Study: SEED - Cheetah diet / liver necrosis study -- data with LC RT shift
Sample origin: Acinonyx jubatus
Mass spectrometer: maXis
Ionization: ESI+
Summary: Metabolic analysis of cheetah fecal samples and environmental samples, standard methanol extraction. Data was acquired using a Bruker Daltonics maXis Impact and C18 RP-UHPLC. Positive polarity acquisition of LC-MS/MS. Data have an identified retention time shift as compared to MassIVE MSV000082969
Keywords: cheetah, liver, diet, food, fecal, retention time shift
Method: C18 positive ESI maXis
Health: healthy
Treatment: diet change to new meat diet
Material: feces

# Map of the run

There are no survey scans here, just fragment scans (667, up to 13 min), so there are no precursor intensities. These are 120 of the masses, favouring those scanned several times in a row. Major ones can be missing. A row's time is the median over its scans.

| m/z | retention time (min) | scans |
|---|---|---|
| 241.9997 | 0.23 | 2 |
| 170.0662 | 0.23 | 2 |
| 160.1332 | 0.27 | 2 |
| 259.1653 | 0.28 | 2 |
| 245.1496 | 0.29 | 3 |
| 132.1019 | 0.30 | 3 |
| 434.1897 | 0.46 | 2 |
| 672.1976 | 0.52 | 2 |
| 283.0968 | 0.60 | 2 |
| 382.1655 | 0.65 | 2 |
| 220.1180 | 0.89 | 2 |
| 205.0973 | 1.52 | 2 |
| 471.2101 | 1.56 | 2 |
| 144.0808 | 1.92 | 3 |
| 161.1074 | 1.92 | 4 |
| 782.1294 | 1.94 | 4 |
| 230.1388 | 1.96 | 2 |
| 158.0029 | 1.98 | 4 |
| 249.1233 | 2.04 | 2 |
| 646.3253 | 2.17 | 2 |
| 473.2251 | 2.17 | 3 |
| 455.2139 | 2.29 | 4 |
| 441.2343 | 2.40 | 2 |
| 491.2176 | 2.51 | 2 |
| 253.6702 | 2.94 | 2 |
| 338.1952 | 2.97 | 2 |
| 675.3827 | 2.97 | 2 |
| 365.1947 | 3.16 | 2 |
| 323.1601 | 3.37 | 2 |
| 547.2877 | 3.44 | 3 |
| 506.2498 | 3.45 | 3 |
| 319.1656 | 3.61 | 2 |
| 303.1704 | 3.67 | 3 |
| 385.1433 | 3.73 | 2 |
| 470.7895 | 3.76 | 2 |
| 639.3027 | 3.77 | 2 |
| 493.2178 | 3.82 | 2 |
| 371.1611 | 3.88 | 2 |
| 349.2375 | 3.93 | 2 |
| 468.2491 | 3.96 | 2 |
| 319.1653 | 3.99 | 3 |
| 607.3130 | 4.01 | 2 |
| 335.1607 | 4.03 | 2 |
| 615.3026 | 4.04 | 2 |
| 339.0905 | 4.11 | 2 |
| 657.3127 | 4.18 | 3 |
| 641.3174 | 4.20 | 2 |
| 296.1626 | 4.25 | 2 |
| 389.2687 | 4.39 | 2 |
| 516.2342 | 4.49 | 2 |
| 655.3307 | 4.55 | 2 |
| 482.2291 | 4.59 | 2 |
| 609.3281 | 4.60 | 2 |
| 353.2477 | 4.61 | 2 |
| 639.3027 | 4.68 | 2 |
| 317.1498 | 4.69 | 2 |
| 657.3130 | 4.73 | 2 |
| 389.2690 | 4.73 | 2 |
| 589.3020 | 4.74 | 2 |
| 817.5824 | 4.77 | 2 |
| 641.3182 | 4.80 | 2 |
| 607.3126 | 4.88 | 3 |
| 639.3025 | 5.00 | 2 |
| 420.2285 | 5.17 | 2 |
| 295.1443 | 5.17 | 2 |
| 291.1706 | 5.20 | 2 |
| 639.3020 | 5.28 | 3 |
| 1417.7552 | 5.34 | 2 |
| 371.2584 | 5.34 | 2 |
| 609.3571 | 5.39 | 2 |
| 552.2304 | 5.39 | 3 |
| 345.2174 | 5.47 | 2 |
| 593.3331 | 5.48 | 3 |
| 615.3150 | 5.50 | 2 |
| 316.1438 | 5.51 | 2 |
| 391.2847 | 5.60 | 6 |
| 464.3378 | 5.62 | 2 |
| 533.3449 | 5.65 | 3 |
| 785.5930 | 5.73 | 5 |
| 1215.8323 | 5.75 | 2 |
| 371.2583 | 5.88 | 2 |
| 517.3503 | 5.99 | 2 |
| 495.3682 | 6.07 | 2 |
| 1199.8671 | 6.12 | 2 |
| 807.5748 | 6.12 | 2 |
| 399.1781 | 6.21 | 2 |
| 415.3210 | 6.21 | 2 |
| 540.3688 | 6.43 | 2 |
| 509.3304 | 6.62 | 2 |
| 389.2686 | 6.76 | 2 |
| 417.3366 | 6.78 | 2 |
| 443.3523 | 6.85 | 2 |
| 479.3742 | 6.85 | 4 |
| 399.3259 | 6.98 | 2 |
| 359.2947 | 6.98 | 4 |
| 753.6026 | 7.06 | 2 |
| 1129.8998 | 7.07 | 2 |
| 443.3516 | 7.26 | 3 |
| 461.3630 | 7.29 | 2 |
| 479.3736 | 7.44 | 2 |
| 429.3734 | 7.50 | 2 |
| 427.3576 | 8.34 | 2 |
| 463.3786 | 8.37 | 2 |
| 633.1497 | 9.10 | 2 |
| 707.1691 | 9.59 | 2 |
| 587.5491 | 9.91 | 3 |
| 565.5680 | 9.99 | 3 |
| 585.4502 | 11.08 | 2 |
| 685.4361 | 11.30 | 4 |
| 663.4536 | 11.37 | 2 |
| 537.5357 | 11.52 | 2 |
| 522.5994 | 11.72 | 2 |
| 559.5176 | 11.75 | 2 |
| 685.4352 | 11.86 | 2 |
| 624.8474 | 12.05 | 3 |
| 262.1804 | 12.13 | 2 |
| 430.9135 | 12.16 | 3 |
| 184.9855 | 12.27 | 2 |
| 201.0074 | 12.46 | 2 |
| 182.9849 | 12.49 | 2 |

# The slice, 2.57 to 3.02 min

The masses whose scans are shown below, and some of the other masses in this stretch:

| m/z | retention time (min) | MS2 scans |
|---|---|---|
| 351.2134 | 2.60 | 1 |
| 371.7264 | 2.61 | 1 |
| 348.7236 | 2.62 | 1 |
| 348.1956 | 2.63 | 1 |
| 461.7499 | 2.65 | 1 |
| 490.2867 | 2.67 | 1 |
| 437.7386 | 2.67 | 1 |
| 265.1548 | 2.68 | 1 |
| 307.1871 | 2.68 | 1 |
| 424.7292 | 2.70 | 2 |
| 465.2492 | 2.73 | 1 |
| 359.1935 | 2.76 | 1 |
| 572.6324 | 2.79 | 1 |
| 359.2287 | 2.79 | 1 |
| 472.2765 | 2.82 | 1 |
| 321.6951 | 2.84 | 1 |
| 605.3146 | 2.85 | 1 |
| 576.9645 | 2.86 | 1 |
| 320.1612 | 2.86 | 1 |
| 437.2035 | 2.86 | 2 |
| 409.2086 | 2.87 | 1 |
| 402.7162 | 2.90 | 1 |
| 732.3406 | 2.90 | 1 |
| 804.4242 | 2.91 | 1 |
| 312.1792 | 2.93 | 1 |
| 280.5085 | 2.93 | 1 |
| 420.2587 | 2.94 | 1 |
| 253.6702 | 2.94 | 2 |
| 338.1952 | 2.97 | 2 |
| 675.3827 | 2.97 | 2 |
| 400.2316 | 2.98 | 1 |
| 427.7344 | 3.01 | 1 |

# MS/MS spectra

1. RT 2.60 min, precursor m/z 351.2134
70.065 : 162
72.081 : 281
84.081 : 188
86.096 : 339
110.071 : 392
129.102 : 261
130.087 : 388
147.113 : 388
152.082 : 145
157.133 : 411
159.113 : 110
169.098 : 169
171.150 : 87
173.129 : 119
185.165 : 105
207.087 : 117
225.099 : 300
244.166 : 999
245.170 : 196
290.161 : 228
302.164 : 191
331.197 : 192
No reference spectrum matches. No formula scored well. Fragments with one fitting formula: 173.129 C8H17N2O2+, 171.150 C9H19N2O+, 159.113 C7H15N2O2+, 152.082 C7H10N3O+, 147.113 C6H15N2O2+, 130.087 C6H12NO2+, 129.102 C6H13N2O+, 110.071 C5H8N3+, 72.081 C4H10N+, 70.065 C4H8N+. Possible markers: 110.071 (histidine immonium), 70.065 (proline immonium).

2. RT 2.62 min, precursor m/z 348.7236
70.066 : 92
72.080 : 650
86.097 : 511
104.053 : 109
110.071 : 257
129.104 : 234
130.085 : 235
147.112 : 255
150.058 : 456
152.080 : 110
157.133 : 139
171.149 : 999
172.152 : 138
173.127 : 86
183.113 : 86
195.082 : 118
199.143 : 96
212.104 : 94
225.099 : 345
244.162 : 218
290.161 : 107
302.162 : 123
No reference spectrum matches. No formula scored well. Fragments with one fitting formula: 110.071 C5H8N3+, 86.097 C5H12N+, 72.080 C4H10N+. Possible markers: 110.071 (histidine immonium), 86.097 (leucine or isoleucine immonium).

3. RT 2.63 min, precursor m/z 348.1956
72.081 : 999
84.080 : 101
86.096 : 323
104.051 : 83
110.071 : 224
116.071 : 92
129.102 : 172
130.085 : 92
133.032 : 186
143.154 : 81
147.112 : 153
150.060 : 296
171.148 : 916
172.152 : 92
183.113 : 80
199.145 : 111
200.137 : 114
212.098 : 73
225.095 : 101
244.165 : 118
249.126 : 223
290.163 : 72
[M+H]+ of C15H29N3O4S; a weak lead is Val-Val-Met, CSCCC(NC(=O)C(NC(=O)C(N)C(C)C)C(C)C)C(=O)O or something close to it.
Possible structures for C15H29N3O4S [M+H]+ (probability): Val-Val-Met, CSCCC(NC(=O)C(NC(=O)C(N)C(C)C)C(C)C)C(=O)O (28%); none of these (72%)
Peaks: 72.081: C4H10N+; 84.080: C5H10N+; 86.096: C5H12N+; 110.071: C5H8N3+; 116.071: C5H10NO2+; 129.102: C6H13N2O+; 130.085: C6H12NO2+; 133.032: C5H9O2S+; 143.154: C8H19N2+; 147.112: C6H15N2O2+; 171.148: C9H19N2O+; 183.113: C9H15N2O2+; 199.145: C10H19N2O2+; 225.095: C12H17O2S+; 244.165: C11H22N3O3+

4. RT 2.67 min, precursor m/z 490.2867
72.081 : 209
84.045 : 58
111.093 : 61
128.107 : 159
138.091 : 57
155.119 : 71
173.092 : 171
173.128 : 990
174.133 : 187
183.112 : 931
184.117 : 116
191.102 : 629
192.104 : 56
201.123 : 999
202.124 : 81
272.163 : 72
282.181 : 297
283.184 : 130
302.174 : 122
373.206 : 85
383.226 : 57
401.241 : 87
Ion formula probably C21H40N5O8+. Class: Carboxylic acids and derivatives.
Peaks: 72.081: C4H10N+; 84.045: C4H6NO+; 111.093: C6H11N2+; 128.107: C7H14NO+; 138.091: C8H12NO+; 173.092: C7H13N2O3+; 173.128: C8H17N2O2+; 183.112: C9H15N2O2+; 191.102: C7H15N2O4+; 201.123: C9H17N2O3+; 282.181: C14H24N3O3+; 401.241: C18H33N4O6+ (C3H7NO2 lost)

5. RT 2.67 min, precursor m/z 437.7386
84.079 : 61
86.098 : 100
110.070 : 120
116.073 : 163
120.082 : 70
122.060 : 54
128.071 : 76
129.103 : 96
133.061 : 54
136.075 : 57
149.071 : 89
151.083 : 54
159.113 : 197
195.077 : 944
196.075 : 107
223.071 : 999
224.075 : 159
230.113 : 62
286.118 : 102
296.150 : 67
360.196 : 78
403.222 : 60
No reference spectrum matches. No formula scored well. Fragments with one fitting formula: 159.113 C7H15N2O2+, 128.071 C6H10NO2+, 122.060 C7H8NO+.

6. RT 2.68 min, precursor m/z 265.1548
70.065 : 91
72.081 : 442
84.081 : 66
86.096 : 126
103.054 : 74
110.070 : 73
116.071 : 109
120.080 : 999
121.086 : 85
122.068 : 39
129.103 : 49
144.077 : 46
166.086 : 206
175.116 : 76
C14H21N2O3+; most likely C14H20N2O3 as [M+H]+. No structure assigned.
Peaks: 70.065: C4H8N+; 72.081: C4H10N+; 84.081: C5H10N+; 86.096: C5H12N+; 103.054: C8H7+; 116.071: C5H10NO2+; 120.080: C8H10N+; 129.103: C6H13N2O+; 166.086: C9H12NO2+ (C5H9NO lost)

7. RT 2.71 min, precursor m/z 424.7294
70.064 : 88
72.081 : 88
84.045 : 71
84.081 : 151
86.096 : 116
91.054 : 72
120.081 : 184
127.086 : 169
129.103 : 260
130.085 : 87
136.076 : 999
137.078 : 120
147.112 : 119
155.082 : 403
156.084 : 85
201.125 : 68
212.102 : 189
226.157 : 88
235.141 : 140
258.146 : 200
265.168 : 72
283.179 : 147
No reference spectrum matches. No formula scored well. Fragments with one fitting formula: 155.082 C7H11N2O2+, 147.112 C6H15N2O2+, 136.076 C8H10NO+, 120.081 C8H10N+, 84.081 C5H10N+, 72.081 C4H10N+. Possible markers: 136.076 (tyrosine immonium), 120.081 (phenylalanine immonium), 84.081 (lysine or pipecolate immonium).

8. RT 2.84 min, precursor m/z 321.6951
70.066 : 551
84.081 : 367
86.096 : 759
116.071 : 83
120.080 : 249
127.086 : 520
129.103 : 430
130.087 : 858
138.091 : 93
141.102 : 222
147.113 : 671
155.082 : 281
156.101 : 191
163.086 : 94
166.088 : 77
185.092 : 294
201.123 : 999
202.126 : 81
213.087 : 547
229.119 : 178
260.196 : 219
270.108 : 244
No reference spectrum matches. No formula scored well. Fragments with one fitting formula: 86.096 C5H12N+, 84.081 C5H10N+. Possible markers: 86.096 (leucine or isoleucine immonium), 84.081 (lysine or pipecolate immonium).

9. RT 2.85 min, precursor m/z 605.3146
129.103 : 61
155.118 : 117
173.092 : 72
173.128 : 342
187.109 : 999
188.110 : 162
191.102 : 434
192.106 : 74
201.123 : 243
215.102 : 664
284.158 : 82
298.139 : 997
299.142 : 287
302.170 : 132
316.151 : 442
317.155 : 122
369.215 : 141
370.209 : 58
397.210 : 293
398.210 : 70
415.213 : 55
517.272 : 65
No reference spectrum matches. No formula scored well. Fragments with one fitting formula: 173.128 C8H17N2O2+, 173.092 C7H13N2O3+, 155.118 C8H15N2O+.

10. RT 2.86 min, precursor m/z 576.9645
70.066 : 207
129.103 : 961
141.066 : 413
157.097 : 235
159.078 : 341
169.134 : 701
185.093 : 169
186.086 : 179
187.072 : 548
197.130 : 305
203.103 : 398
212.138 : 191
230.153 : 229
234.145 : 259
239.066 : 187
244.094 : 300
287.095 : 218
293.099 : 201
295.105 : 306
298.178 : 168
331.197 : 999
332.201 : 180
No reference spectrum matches. No formula scored well. Fragments with one fitting formula: 169.134 C9H17N2O+, 157.097 C7H13N2O2+, 141.066 C6H9N2O2+, 129.103 C6H13N2O+.

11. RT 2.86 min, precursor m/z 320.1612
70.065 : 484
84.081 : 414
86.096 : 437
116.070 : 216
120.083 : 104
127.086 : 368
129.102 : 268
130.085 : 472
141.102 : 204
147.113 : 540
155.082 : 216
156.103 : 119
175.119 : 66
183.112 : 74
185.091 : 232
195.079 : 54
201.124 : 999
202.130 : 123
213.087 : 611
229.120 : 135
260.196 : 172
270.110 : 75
[M+H]+ of C16H21N3O4; a weak lead is Pro-Phe-Gly, O=C(O)CNC(=O)C(Cc1ccccc1)NC(=O)C1CCCN1 or something close to it. This scan alone may not settle the call.
Peaks: 70.065: C4H8N+; 84.081: C5H10N+; 86.096: C5H12N+; 116.070: C5H10NO2+; 127.086: C6H11N2O+; 129.102: C6H13N2O+; 141.102: C7H13N2O+; 147.113: C6H15N2O2+; 155.082: C7H11N2O2+; 156.103: C8H14NO2+; 183.112: C9H15N2O2+; 201.124: C9H17N2O3+; 213.087: C9H13N2O4+; 229.120: C13H15N3O+•

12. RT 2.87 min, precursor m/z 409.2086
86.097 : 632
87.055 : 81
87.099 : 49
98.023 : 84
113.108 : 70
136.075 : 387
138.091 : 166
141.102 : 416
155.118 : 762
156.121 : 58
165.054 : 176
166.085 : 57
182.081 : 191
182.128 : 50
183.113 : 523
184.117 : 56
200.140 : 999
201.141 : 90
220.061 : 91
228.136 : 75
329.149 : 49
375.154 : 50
[M+H]+ of C19H28N4O6; a weak lead is Asn-Leu-Tyr, CC(C)CC(NC(=O)C(N)CC(N)=O)C(=O)NC(Cc1ccc(O)cc1)C(=O)O or something close to it.
Possible structures for C19H28N4O6 [M+H]+ (probability): Asn-Leu-Tyr, CC(C)CC(NC(=O)C(N)CC(N)=O)C(=O)NC(Cc1ccc(O)cc1)C(=O)O (42%); Asn-Ile-Tyr, CCC(C)C(NC(=O)C(N)CC(N)=O)C(=O)NC(Cc1ccc(O)cc1)C(=O)O (10%); none of these (48%)
Peaks: 86.097: C5H12N+; 87.055: C3H7N2O+; 113.108: C6H13N2+; 136.075: C8H10NO+; 138.091: C8H12NO+; 141.102: C7H13N2O+; 155.118: C8H15N2O+; 165.054: C9H9O3+; 182.081: C9H12NO3+; 183.113: C9H15N2O2+; 200.140: C9H18N3O2+; 220.061: C11H10NO4+; 329.149: C18H21N2O4+

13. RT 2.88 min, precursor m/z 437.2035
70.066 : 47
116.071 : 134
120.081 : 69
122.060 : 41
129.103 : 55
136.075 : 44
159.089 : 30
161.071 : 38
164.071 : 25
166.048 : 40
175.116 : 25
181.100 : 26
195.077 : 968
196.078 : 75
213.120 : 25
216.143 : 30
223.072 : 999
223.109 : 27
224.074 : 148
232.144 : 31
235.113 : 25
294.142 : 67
Ion formula probably C20H29N4O7+.
Peaks: 116.071: C5H10NO2+; 120.081: C8H10N+; 122.060: C7H8NO+; 129.103: C6H13N2O+; 136.075: C8H10NO+; 195.077: C9H11N2O3+; 223.072: C10H11N2O4+

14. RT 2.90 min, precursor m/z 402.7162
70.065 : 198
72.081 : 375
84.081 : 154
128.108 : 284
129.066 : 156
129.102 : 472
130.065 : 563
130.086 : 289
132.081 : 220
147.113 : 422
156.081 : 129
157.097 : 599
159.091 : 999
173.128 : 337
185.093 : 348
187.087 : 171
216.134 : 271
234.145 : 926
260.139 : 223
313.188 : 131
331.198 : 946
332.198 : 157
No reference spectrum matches. No formula scored well. Fragments with one fitting formula: 159.091 C10H11N2+, 157.097 C7H13N2O2+, 156.081 C11H10N+, 147.113 C6H15N2O2+, 132.081 C9H10N+, 130.065 C9H8N+, 129.102 C6H13N2O+, 129.066 C5H9N2O2+, 128.108 C7H14NO+, 84.081 C5H10N+, 72.081 C4H10N+, 70.065 C4H8N+. Possible markers: 159.091 (tryptophan immonium), 130.065 (indole methylene), 84.081 (lysine or pipecolate immonium).

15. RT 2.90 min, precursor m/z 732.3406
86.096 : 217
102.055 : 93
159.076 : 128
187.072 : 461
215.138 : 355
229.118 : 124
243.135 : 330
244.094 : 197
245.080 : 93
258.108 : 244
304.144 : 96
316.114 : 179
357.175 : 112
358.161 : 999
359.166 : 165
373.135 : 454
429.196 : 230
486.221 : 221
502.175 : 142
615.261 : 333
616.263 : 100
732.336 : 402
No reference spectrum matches. No formula scored well. Fragments with one fitting formula: 159.076 C6H11N2O3+, 102.055 C4H8NO2+, 86.096 C5H12N+. Possible markers: 86.096 (leucine or isoleucine immonium).

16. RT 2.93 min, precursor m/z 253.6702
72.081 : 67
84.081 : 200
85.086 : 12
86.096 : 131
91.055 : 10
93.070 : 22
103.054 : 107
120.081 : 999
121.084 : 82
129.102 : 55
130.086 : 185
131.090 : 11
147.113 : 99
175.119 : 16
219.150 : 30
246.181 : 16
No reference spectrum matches. No formula scored well.

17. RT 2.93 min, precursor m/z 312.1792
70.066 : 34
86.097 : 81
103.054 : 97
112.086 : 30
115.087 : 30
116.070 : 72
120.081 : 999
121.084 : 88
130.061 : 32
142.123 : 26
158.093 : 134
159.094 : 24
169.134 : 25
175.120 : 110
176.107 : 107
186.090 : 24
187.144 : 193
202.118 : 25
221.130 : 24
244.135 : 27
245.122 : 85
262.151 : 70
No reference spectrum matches. No formula scored well. Fragments with one fitting formula: 120.081 C8H10N+, 86.097 C5H12N+. Possible markers: 120.081 (phenylalanine immonium).

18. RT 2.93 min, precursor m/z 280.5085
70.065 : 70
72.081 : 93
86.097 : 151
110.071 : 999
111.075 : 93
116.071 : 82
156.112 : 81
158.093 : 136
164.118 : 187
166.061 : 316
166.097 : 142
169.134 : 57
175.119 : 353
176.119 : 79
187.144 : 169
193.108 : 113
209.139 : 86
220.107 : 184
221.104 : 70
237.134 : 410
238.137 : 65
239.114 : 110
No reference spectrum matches. No formula scored well. Fragments with one fitting formula: 70.065 C4H8N+.

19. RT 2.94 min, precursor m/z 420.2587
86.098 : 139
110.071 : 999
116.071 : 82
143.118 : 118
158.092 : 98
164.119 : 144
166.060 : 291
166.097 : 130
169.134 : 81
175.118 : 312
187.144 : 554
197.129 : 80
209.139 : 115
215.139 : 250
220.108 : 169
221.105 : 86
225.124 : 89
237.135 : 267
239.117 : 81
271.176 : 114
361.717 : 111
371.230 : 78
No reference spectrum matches. No formula scored well. Fragments with one fitting formula: 143.118 C7H15N2O+, 116.071 C5H10NO2+, 110.071 C5H8N3+. Possible markers: 110.071 (histidine immonium).

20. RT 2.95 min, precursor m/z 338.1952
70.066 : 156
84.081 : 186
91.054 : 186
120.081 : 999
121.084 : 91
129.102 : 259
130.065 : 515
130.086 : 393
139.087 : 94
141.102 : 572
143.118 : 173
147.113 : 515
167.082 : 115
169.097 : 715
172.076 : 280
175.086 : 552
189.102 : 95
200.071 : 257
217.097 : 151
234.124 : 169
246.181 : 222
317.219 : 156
Ion formula probably C16H29NNaO5+. Another ion of the same compound would help confirm this.

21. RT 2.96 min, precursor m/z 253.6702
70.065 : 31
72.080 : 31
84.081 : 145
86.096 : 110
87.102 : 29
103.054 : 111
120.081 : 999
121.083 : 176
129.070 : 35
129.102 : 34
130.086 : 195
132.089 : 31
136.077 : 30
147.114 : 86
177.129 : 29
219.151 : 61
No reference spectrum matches. No formula scored well.

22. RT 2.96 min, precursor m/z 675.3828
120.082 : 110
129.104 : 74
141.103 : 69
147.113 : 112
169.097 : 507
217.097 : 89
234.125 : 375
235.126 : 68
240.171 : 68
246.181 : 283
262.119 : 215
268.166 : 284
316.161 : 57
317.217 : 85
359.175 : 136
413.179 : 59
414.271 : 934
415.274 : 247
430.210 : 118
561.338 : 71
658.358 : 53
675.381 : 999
C32H51N8O8+; most likely C32H50N8O8 as [M+H]+. No structure assigned. Class: Carboxylic acids and derivatives.
Possible structures for C32H50N8O8 [M+H]+ (probability): CC(NC(=O)C1CCCN1C(=O)C(Cc1ccccc1)NC(=O)C(N)CC(N)=O)C(=O)NC(C(=O)NC(CCCCN)C(=O)O)C(C)C (in silico) (22%); none of these (78%)
Peaks: 120.082: C8H10N+; 141.103: C7H13N2O+; 147.113: C6H15N2O2+; 169.097: C8H13N2O2+; 217.097: C12H13N2O2+; 234.125: C12H16N3O2+; 240.171: C12H22N3O2+; 246.181: C11H24N3O3+; 262.119: C13H16N3O3+; 268.166: C13H22N3O3+; 359.175: C23H23N2O2+; 413.179: C16H25N6O7+; 414.271: C19H36N5O5+; 430.210: C23H30N2O6+•; 561.338: C28H45N6O6+; 658.358: C32H48N7O8+ (NH3 lost); 675.381: C32H51N8O8+ precursor

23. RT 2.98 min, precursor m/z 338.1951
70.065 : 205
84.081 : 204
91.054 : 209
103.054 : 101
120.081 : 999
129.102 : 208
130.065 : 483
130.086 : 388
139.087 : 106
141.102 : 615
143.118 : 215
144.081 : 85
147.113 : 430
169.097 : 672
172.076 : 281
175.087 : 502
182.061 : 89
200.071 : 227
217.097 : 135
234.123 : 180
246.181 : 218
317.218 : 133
Ion formula probably C16H29NNaO5+. Another ion of the same compound would help confirm this.

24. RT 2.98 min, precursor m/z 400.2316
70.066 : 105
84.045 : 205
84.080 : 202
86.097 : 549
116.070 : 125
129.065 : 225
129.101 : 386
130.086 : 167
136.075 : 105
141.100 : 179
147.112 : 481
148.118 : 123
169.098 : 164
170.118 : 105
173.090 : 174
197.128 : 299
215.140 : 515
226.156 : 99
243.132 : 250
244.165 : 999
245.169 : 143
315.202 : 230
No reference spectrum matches. No formula scored well. Fragments with one fitting formula: 170.118 C9H16NO2+, 136.075 C8H10NO+, 130.086 C6H12NO2+, 86.097 C5H12N+. Possible markers: 86.097 (leucine or isoleucine immonium).

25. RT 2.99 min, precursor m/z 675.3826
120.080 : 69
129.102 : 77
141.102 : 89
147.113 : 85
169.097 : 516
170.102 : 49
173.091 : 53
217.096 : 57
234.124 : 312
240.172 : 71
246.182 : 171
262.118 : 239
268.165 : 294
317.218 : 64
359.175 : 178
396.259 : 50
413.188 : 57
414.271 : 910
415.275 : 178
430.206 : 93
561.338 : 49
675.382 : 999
C32H51N8O8+; most likely C32H50N8O8 as [M+H]+. No structure assigned.
Possible structures for C32H50N8O8 [M+H]+ (probability): CC(NC(=O)C1CCCN1C(=O)C(Cc1ccccc1)NC(=O)C(N)CC(N)=O)C(=O)NC(C(=O)NC(CCCCN)C(=O)O)C(C)C (in silico) (22%); none of these (78%)
Peaks: 120.080: C8H10N+; 129.102: C6H13N2O+; 141.102: C7H13N2O+; 147.113: C6H15N2O2+; 169.097: C8H13N2O2+; 217.096: C12H13N2O2+; 234.124: C12H16N3O2+; 246.182: C11H24N3O3+; 262.118: C13H16N3O3+; 268.165: C13H22N3O3+; 317.218: C14H29N4O4+; 359.175: C23H23N2O2+; 396.259: C18H38NO8+; 414.271: C19H36N5O5+; 561.338: C28H45N6O6+; 675.382: C32H51N8O8+ precursor

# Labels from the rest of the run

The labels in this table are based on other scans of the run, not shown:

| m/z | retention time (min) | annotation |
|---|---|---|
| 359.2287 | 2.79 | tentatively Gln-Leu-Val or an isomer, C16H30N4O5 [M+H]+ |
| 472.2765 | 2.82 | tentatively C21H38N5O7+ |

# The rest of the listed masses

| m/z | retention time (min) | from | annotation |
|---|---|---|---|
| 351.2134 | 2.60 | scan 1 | unassigned |
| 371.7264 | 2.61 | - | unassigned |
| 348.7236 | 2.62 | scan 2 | unassigned |
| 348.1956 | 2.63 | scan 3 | tentatively Val-Val-Met or an isomer, C15H29N3O4S [M+H]+ |
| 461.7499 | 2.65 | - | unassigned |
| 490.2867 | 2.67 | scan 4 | tentatively C21H40N5O8+ |
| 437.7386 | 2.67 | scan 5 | unassigned |
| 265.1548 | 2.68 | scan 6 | probably C14H20N2O3 [M+H]+ |
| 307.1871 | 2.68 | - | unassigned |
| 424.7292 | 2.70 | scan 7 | unassigned |
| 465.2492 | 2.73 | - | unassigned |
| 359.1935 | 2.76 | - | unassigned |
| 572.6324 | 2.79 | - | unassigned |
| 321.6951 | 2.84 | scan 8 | unassigned |
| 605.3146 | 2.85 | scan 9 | unassigned |
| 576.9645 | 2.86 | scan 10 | unassigned |
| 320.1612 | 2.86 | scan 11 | tentatively Pro-Phe-Gly or an isomer, C16H21N3O4 [M+H]+ |
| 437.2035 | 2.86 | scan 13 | tentatively C20H29N4O7+ |
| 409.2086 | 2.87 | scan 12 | tentatively Asn-Leu-Tyr or an isomer, C19H28N4O6 [M+H]+ |
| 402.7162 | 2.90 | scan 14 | unassigned |
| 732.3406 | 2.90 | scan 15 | unassigned |
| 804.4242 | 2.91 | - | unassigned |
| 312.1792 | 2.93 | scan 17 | unassigned |
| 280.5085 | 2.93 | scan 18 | unassigned |
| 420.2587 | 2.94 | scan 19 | unassigned |
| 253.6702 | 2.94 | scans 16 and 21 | unassigned |
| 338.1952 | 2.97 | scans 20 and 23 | tentatively C16H29NNaO5+ |
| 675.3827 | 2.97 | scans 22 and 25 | probably C32H50N8O8 [M+H]+ |
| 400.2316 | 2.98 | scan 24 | unassigned |
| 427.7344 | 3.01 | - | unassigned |